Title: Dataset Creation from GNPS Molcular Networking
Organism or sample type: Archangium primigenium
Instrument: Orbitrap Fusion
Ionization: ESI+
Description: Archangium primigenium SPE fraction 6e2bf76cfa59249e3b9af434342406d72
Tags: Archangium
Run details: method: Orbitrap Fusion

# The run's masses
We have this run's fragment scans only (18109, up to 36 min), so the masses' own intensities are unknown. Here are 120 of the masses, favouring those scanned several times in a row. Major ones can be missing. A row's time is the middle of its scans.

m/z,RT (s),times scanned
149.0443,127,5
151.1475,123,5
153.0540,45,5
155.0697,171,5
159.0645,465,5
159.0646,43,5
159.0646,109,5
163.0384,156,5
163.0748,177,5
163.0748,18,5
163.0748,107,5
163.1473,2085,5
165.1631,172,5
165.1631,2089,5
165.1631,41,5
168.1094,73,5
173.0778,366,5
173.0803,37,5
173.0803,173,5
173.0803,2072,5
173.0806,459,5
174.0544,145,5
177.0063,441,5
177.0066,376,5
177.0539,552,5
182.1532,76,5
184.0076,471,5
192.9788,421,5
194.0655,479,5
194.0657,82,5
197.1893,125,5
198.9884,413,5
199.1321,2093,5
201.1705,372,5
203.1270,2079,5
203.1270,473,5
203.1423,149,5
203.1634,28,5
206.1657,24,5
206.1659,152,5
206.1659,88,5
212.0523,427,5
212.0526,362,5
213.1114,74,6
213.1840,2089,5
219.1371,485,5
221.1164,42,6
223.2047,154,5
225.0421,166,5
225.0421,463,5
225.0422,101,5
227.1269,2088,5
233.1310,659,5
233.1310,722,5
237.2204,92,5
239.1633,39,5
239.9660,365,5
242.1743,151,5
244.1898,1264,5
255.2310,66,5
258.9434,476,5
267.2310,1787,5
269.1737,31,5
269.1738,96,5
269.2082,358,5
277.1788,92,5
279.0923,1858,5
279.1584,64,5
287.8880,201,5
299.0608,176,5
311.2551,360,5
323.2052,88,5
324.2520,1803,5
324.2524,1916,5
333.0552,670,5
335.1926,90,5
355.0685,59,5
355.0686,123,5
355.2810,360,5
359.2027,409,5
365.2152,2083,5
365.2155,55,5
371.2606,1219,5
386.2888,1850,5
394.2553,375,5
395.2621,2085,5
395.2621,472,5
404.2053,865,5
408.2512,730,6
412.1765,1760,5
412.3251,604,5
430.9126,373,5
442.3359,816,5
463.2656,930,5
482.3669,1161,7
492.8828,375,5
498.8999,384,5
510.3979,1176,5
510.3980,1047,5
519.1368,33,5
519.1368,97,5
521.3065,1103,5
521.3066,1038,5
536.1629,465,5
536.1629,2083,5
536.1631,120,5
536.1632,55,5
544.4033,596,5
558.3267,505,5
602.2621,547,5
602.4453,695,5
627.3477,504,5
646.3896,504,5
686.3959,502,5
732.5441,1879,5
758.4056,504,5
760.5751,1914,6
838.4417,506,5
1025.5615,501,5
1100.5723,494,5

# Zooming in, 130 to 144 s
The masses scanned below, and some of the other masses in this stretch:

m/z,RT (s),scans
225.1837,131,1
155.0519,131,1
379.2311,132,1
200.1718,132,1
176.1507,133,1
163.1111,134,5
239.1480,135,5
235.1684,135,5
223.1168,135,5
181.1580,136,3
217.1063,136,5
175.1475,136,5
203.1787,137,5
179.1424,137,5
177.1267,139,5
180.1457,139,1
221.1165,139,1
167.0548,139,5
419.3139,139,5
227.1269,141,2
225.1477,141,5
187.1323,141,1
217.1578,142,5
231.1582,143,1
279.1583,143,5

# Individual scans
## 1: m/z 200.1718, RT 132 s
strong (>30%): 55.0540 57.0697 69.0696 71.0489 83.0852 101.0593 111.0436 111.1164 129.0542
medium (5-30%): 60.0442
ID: Unassigned.

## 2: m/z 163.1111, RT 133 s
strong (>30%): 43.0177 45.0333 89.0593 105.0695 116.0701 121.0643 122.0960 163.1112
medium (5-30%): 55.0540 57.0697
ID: Ion formula C11H15O+; adduct and structure open. Estimated probability 0.99.
Annotated peaks:
m/z 163.1112 C11H15O+ precursor
m/z 121.0643 C8H9O+
m/z 105.0695 C8H9+
m/z 57.0697 C4H9+
m/z 55.0540 C4H7+
m/z 45.0333 C2H5O+
m/z 43.0177 C2H3O+

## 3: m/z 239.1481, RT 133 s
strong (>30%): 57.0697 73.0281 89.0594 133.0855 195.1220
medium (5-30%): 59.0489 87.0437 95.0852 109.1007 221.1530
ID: Ion formula C10H23O6+; adduct and structure open. Estimated probability 0.90.
Annotated peaks:
m/z 195.1220 C8H19O5+
m/z 109.1007 C8H13+
m/z 95.0852 C7H11+
m/z 89.0594 C4H9O2+
m/z 87.0437 C4H7O2+
m/z 73.0281 C3H5O2+
m/z 59.0489 C3H7O+
m/z 57.0697 C4H9+
Candidates for C10H22O6 [M+H]+, with the chance of each:
pentaethylene glycol, OCCOCCOCCOCCOCCO, p=31%
something else, p=69%

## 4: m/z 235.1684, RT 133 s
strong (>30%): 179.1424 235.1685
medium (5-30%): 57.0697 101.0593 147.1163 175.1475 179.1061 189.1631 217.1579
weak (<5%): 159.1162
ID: Ion formula C15H23O2+; adduct and structure open. Estimated probability 1.00.
Annotated peaks:
m/z 235.1685 C15H23O2+ precursor
m/z 217.1579 C15H21O+
m/z 189.1631 C14H21+
m/z 179.1424 C12H19O+
m/z 179.1061 C11H15O2+
m/z 175.1475 C13H19+
m/z 159.1162 C12H15+
m/z 147.1163 C11H15+
m/z 101.0593 C5H9O2+
m/z 57.0697 C4H9+

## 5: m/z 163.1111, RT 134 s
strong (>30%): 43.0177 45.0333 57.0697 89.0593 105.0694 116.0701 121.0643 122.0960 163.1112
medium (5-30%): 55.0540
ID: Ion formula C11H15O+; adduct and structure open. Estimated probability 0.99.
Annotated peaks:
m/z 163.1112 C11H15O+ precursor
m/z 121.0643 C8H9O+
m/z 105.0694 C8H9+
m/z 57.0697 C4H9+
m/z 55.0540 C4H7+
m/z 45.0333 C2H5O+
m/z 43.0177 C2H3O+

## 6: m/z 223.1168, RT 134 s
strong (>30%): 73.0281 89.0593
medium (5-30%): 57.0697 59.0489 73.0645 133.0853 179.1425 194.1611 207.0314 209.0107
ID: Likely formula C9H18O6 ([M+H]+, ion C9H19O6+). Estimated probability 0.94.
Annotated peaks:
m/z 89.0593 C4H9O2+
m/z 73.0645 C4H9O+
m/z 73.0281 C3H5O2+
m/z 59.0489 C3H7O+
m/z 57.0697 C4H9+
Candidates for C9H18O6 [M+H]+, with the chance of each:
2-[2-[2-(2-hydroxyethoxy)ethoxy]ethoxy]ethyl formate, O=COCCOCCOCCOCCO, p=50%
something else, p=50%

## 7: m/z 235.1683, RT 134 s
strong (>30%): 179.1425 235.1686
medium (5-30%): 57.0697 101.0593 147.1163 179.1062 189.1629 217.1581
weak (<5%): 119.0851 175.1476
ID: Ion formula C15H23O2+; adduct and structure open. Estimated probability 1.00.
Annotated peaks:
m/z 235.1686 C15H23O2+ precursor
m/z 217.1581 C15H21O+
m/z 189.1629 C14H21+
m/z 179.1425 C12H19O+
m/z 179.1062 C11H15O2+
m/z 175.1476 C13H19+
m/z 147.1163 C11H15+
m/z 119.0851 C9H11+
m/z 101.0593 C5H9O2+
m/z 57.0697 C4H9+

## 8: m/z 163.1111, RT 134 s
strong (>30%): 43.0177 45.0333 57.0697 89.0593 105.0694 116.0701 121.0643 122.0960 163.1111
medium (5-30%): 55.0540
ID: Ion formula C11H15O+; adduct and structure open. Estimated probability 0.99.
Annotated peaks:
m/z 163.1111 C11H15O+ precursor
m/z 121.0643 C8H9O+
m/z 105.0694 C8H9+
m/z 57.0697 C4H9+
m/z 55.0540 C4H7+
m/z 45.0333 C2H5O+
m/z 43.0177 C2H3O+

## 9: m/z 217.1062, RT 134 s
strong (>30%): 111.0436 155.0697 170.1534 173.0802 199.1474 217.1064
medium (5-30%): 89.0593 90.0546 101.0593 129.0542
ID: Likely formula C10H16O5 ([M+H]+, ion C10H17O5+). Estimated probability 0.80.
Annotated peaks:
m/z 217.1064 C10H17O5+ precursor
m/z 173.0802 C8H13O4+
m/z 155.0697 C8H11O3+
m/z 129.0542 C6H9O3+
m/z 111.0436 C6H7O2+
m/z 101.0593 C5H9O2+
m/z 89.0593 C4H9O2+
Candidates for C10H16O5 [M+H]+, with the chance of each:
Lactone G (AA-DEG), O=C1CCCCC(=O)OCCOCCO1, p=21%
1,2,7-trioxacyclotridecane-8,13-dione, O=C1CCCCC(=O)OOCCCCO1, p=4%
something else, p=75%

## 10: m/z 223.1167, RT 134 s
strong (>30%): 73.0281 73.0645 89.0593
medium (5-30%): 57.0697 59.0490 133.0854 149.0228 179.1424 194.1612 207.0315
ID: Likely formula C9H18O6 ([M+H]+, ion C9H19O6+). Estimated probability 0.94.
Annotated peaks:
m/z 89.0593 C4H9O2+
m/z 73.0645 C4H9O+
m/z 73.0281 C3H5O2+
m/z 59.0490 C3H7O+
m/z 57.0697 C4H9+
Candidates for C9H18O6 [M+H]+, with the chance of each:
2-[2-[2-(2-hydroxyethoxy)ethoxy]ethoxy]ethyl formate, O=COCCOCCOCCOCCO, p=50%
something else, p=50%

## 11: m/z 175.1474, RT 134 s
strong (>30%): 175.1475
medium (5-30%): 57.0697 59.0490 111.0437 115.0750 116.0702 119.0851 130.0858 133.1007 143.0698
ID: Ion formula C13H19+; adduct and structure open. Possibly formed in the source.

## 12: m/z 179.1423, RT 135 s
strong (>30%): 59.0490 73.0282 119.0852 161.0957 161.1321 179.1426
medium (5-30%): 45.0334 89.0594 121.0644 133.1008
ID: Likely formula C12H18O ([M+H]+, ion C12H19O+). Estimated probability 0.92.
Annotated peaks:
m/z 179.1426 C12H19O+ precursor
m/z 161.1321 C12H17+
m/z 121.0644 C8H9O+
m/z 119.0852 C9H11+
m/z 59.0490 C3H7O+
m/z 45.0334 C2H5O+

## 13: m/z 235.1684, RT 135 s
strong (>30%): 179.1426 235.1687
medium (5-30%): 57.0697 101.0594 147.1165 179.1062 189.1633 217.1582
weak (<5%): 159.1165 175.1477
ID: Ion formula C15H23O2+; adduct and structure open. Estimated probability 1.00.
Annotated peaks:
m/z 235.1687 C15H23O2+ precursor
m/z 217.1582 C15H21O+
m/z 189.1633 C14H21+
m/z 179.1426 C12H19O+
m/z 179.1062 C11H15O2+
m/z 175.1477 C13H19+
m/z 159.1165 C12H15+
m/z 147.1165 C11H15+
m/z 101.0594 C5H9O2+
m/z 57.0697 C4H9+

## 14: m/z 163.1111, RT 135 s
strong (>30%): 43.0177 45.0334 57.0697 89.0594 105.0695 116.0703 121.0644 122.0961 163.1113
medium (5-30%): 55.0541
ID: Ion formula C11H15O+; adduct and structure open. Estimated probability 0.99.
Annotated peaks:
m/z 163.1113 C11H15O+ precursor
m/z 121.0644 C8H9O+
m/z 105.0695 C8H9+
m/z 57.0697 C4H9+
m/z 55.0541 C4H7+
m/z 45.0334 C2H5O+
m/z 43.0177 C2H3O+

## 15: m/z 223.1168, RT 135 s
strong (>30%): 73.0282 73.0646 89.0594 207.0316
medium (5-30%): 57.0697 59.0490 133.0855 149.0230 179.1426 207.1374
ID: Likely formula C9H18O6 ([M+H]+, ion C9H19O6+). Estimated probability 0.95.
Annotated peaks:
m/z 89.0594 C4H9O2+
m/z 73.0646 C4H9O+
m/z 73.0282 C3H5O2+
m/z 59.0490 C3H7O+
m/z 57.0697 C4H9+
Candidates for C9H18O6 [M+H]+, with the chance of each:
2-[2-[2-(2-hydroxyethoxy)ethoxy]ethoxy]ethyl formate, O=COCCOCCOCCOCCO, p=50%
something else, p=50%

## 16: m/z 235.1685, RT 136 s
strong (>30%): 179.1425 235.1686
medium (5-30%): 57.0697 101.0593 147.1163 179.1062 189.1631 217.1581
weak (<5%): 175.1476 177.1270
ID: Ion formula C15H23O2+; adduct and structure open. Estimated probability 1.00.
Annotated peaks:
m/z 235.1686 C15H23O2+ precursor
m/z 217.1581 C15H21O+
m/z 189.1631 C14H21+
m/z 179.1425 C12H19O+
m/z 179.1062 C11H15O2+
m/z 177.1270 C12H17O+
m/z 175.1476 C13H19+
m/z 147.1163 C11H15+
m/z 101.0593 C5H9O2+
m/z 57.0697 C4H9+

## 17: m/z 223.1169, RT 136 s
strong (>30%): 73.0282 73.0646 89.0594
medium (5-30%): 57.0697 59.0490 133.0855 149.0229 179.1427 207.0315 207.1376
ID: Likely formula C9H18O6 ([M+H]+, ion C9H19O6+). Estimated probability 0.95.
Annotated peaks:
m/z 89.0594 C4H9O2+
m/z 73.0646 C4H9O+
m/z 73.0282 C3H5O2+
m/z 59.0490 C3H7O+
m/z 57.0697 C4H9+
Candidates for C9H18O6 [M+H]+, with the chance of each:
2-[2-[2-(2-hydroxyethoxy)ethoxy]ethoxy]ethyl formate, O=COCCOCCOCCOCCO, p=50%
something else, p=50%

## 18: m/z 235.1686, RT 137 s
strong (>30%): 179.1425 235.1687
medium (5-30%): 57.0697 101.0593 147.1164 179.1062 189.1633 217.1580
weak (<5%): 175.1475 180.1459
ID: Ion formula C15H23O2+; adduct and structure open. Estimated probability 1.00.
Annotated peaks:
m/z 235.1687 C15H23O2+ precursor
m/z 217.1580 C15H21O+
m/z 189.1633 C14H21+
m/z 179.1425 C12H19O+
m/z 179.1062 C11H15O2+
m/z 175.1475 C13H19+
m/z 147.1164 C11H15+
m/z 101.0593 C5H9O2+
m/z 57.0697 C4H9+

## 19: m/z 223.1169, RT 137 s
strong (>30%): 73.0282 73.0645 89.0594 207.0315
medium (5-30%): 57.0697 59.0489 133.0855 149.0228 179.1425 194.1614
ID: Likely formula C9H18O6 ([M+H]+, ion C9H19O6+). Estimated probability 0.94.
Annotated peaks:
m/z 89.0594 C4H9O2+
m/z 73.0645 C4H9O+
m/z 73.0282 C3H5O2+
m/z 59.0489 C3H7O+
m/z 57.0697 C4H9+
Candidates for C9H18O6 [M+H]+, with the chance of each:
2-[2-[2-(2-hydroxyethoxy)ethoxy]ethoxy]ethyl formate, O=COCCOCCOCCOCCO, p=50%
something else, p=50%

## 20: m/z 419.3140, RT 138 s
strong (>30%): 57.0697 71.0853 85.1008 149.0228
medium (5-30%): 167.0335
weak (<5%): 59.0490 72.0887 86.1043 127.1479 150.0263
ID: C26H43O4+ fits the precursor's mass; [M+H]+ of C26H42O4. Structure not assigned.
Annotated peaks:
m/z 167.0335 C8H7O4+
m/z 149.0228 C8H5O3+
m/z 85.1008 C6H13+
m/z 71.0853 C5H11+
m/z 57.0697 C4H9+

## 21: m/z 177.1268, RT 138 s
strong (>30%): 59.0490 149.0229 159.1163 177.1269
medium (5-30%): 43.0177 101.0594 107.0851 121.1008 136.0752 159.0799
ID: Ion formula C12H17O+; adduct and structure open. Estimated probability 1.00.
Annotated peaks:
m/z 177.1269 C12H17O+ precursor
m/z 159.1163 C12H15+
m/z 121.1008 C9H13+
m/z 107.0851 C8H11+
m/z 59.0490 C3H7O+
m/z 43.0177 C2H3O+

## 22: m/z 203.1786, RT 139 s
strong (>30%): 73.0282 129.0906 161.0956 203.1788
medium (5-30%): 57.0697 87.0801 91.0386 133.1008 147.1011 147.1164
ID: Tentative composition C15H23+. Some main peaks are unassigned, so the spectrum may be mixed.

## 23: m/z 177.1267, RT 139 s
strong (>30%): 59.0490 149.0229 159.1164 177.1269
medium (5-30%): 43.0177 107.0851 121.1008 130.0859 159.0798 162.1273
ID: Ion formula C12H17O+; adduct and structure open. Estimated probability 1.00.
Annotated peaks:
m/z 177.1269 C12H17O+ precursor
m/z 159.1164 C12H15+
m/z 121.1008 C9H13+
m/z 107.0851 C8H11+
m/z 59.0490 C3H7O+
m/z 43.0177 C2H3O+

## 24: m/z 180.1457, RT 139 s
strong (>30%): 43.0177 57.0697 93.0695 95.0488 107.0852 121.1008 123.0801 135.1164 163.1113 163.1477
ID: Likely formula C12H18O ([M+H]+, ion C12H19O+). The selected precursor is its M+1 isotope peak. Estimated probability 0.76.

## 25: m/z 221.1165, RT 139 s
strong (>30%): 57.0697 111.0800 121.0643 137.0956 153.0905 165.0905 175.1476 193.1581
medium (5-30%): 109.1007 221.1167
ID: Likely formula C13H16O3 ([M+H]+, ion C13H17O3+). Estimated probability 0.85.
Annotated peaks:
m/z 221.1167 C13H17O3+ precursor
m/z 165.0905 C10H13O2+
m/z 153.0905 C9H13O2+
m/z 137.0956 C9H13O+
m/z 121.0643 C8H9O+
m/z 111.0800 C7H11O+
m/z 109.1007 C8H13+
m/z 57.0697 C4H9+

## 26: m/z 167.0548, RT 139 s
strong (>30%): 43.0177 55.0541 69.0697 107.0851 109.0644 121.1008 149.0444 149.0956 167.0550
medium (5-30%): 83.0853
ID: Precursor loses H2O to 149.0444. Small ions: 149.0444 C5H9O5+, 43.0177 C2H3O+.

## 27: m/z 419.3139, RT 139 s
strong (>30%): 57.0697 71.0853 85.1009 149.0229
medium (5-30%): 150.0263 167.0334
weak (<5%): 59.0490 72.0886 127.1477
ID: Ion C26H43O4+; neutral C26H42O4, RDBE 6; structure open.
Annotated peaks:
m/z 167.0334 C8H7O4+
m/z 149.0229 C8H5O3+
m/z 85.1009 C6H13+
m/z 71.0853 C5H11+
m/z 57.0697 C4H9+

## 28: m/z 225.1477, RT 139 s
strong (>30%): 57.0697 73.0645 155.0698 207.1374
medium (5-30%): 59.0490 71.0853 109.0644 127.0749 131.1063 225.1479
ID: Ion formula C13H21O3+; adduct and structure open. Estimated probability 1.00.
Annotated peaks:
m/z 225.1479 C13H21O3+ precursor
m/z 207.1374 C13H19O2+
m/z 155.0698 C8H11O3+
m/z 131.1063 C7H15O2+
m/z 127.0749 C7H11O2+
m/z 109.0644 C7H9O+
m/z 73.0645 C4H9O+
m/z 71.0853 C5H11+
m/z 59.0490 C3H7O+
m/z 57.0697 C4H9+

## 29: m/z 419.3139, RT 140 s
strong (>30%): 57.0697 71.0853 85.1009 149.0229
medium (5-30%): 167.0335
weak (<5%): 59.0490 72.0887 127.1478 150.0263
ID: Precursor ion composition C26H43O4+; no structure assigned.
Annotated peaks:
m/z 167.0335 C8H7O4+
m/z 149.0229 C8H5O3+
m/z 85.1009 C6H13+
m/z 71.0853 C5H11+
m/z 57.0697 C4H9+

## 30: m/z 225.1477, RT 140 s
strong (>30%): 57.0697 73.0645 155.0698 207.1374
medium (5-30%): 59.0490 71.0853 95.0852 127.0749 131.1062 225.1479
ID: Ion formula C13H21O3+; adduct and structure open. Estimated probability 1.00.
Annotated peaks:
m/z 225.1479 C13H21O3+ precursor
m/z 207.1374 C13H19O2+
m/z 155.0698 C8H11O3+
m/z 131.1062 C7H15O2+
m/z 127.0749 C7H11O2+
m/z 95.0852 C7H11+
m/z 73.0645 C4H9O+
m/z 71.0853 C5H11+
m/z 59.0490 C3H7O+
m/z 57.0697 C4H9+

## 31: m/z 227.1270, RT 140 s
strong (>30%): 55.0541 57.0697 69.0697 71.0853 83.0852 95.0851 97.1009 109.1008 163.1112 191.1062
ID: Likely formula C12H18O4 ([M+H]+, ion C12H19O4+). Estimated probability 0.93.
Annotated peaks:
m/z 191.1062 C12H15O2+
m/z 163.1112 C11H15O+
m/z 109.1008 C8H13+
m/z 97.1009 C7H13+
m/z 95.0851 C7H11+
m/z 83.0852 C6H11+
m/z 71.0853 C5H11+
m/z 69.0697 C5H9+
m/z 57.0697 C4H9+
m/z 55.0541 C4H7+

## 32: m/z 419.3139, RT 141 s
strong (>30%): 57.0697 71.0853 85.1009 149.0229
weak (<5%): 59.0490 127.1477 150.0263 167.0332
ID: The ion is best explained as C26H43O4+.
Annotated peaks:
m/z 149.0229 C8H5O3+
m/z 85.1009 C6H13+
m/z 71.0853 C5H11+
m/z 57.0697 C4H9+

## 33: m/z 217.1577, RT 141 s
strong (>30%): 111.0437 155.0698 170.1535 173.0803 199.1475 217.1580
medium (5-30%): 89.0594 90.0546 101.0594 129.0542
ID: Tentative composition C15H21O+. Some main peaks are unassigned, so the spectrum may be mixed.

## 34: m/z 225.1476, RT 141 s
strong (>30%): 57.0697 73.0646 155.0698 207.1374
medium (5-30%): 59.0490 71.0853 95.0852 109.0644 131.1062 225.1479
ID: Ion formula C13H21O3+; adduct and structure open. Estimated probability 1.00.
Annotated peaks:
m/z 225.1479 C13H21O3+ precursor
m/z 207.1374 C13H19O2+
m/z 155.0698 C8H11O3+
m/z 131.1062 C7H15O2+
m/z 109.0644 C7H9O+
m/z 95.0852 C7H11+
m/z 73.0646 C4H9O+
m/z 71.0853 C5H11+
m/z 59.0490 C3H7O+
m/z 57.0697 C4H9+

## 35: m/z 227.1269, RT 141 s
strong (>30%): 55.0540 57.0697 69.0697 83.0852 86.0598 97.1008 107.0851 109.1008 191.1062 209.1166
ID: Likely formula C12H18O4 ([M+H]+, ion C12H19O4+). Estimated probability 0.94.
Annotated peaks:
m/z 209.1166 C12H17O3+
m/z 191.1062 C12H15O2+
m/z 109.1008 C8H13+
m/z 107.0851 C8H11+
m/z 97.1008 C7H13+
m/z 83.0852 C6H11+
m/z 69.0697 C5H9+
m/z 57.0697 C4H9+
m/z 55.0540 C4H7+

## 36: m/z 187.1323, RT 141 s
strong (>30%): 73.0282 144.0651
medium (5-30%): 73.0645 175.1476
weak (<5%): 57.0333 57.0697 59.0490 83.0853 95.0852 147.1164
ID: Tentative composition C10H19O3+. Estimated probability 0.72.
Annotated peaks:
m/z 73.0645 C4H9O+
m/z 73.0282 C3H5O2+

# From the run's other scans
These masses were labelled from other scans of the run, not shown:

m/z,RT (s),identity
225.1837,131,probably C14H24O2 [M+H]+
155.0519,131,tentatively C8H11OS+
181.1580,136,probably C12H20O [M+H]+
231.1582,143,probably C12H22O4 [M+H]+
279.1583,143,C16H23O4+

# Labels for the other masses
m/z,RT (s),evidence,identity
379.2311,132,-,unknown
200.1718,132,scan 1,unknown
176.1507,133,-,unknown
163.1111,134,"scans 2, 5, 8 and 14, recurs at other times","C11H15O+ (perhaps background, or a peak's tail)"
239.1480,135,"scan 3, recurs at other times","C10H23O6+ (perhaps background, or a peak's tail)"
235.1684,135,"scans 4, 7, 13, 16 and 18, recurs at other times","C15H23O2+ (perhaps background, or a peak's tail)"
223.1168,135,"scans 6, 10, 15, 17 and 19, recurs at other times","probably C9H18O6 [M+H]+ (perhaps background, or a peak's tail)"
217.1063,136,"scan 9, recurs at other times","probably C10H16O5 [M+H]+ (perhaps background, or a peak's tail)"
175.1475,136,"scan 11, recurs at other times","probably C13H19+ (perhaps background, or a peak's tail)"
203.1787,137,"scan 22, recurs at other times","tentatively C15H23+ (the spectrum may be mixed) (perhaps background, or a peak's tail)"
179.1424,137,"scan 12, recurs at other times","probably C12H18O [M+H]+ (perhaps background, or a peak's tail)"
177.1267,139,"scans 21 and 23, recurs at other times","C12H17O+ (perhaps background, or a peak's tail)"
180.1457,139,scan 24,perhaps an isotope peak of C12H19O+
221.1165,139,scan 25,probably C13H16O3 [M+H]+
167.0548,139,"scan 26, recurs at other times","unknown (perhaps background, or a peak's tail)"
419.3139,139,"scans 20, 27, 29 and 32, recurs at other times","probably C26H42O4 [M+H]+ (perhaps background, or a peak's tail)"
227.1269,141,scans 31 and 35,probably C12H18O4 [M+H]+
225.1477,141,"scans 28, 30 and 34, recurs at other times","C13H21O3+ (perhaps background, or a peak's tail)"
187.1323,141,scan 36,tentatively C10H19O3+
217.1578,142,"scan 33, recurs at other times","tentatively C15H21O+ (the spectrum may be mixed) (perhaps background, or a peak's tail)"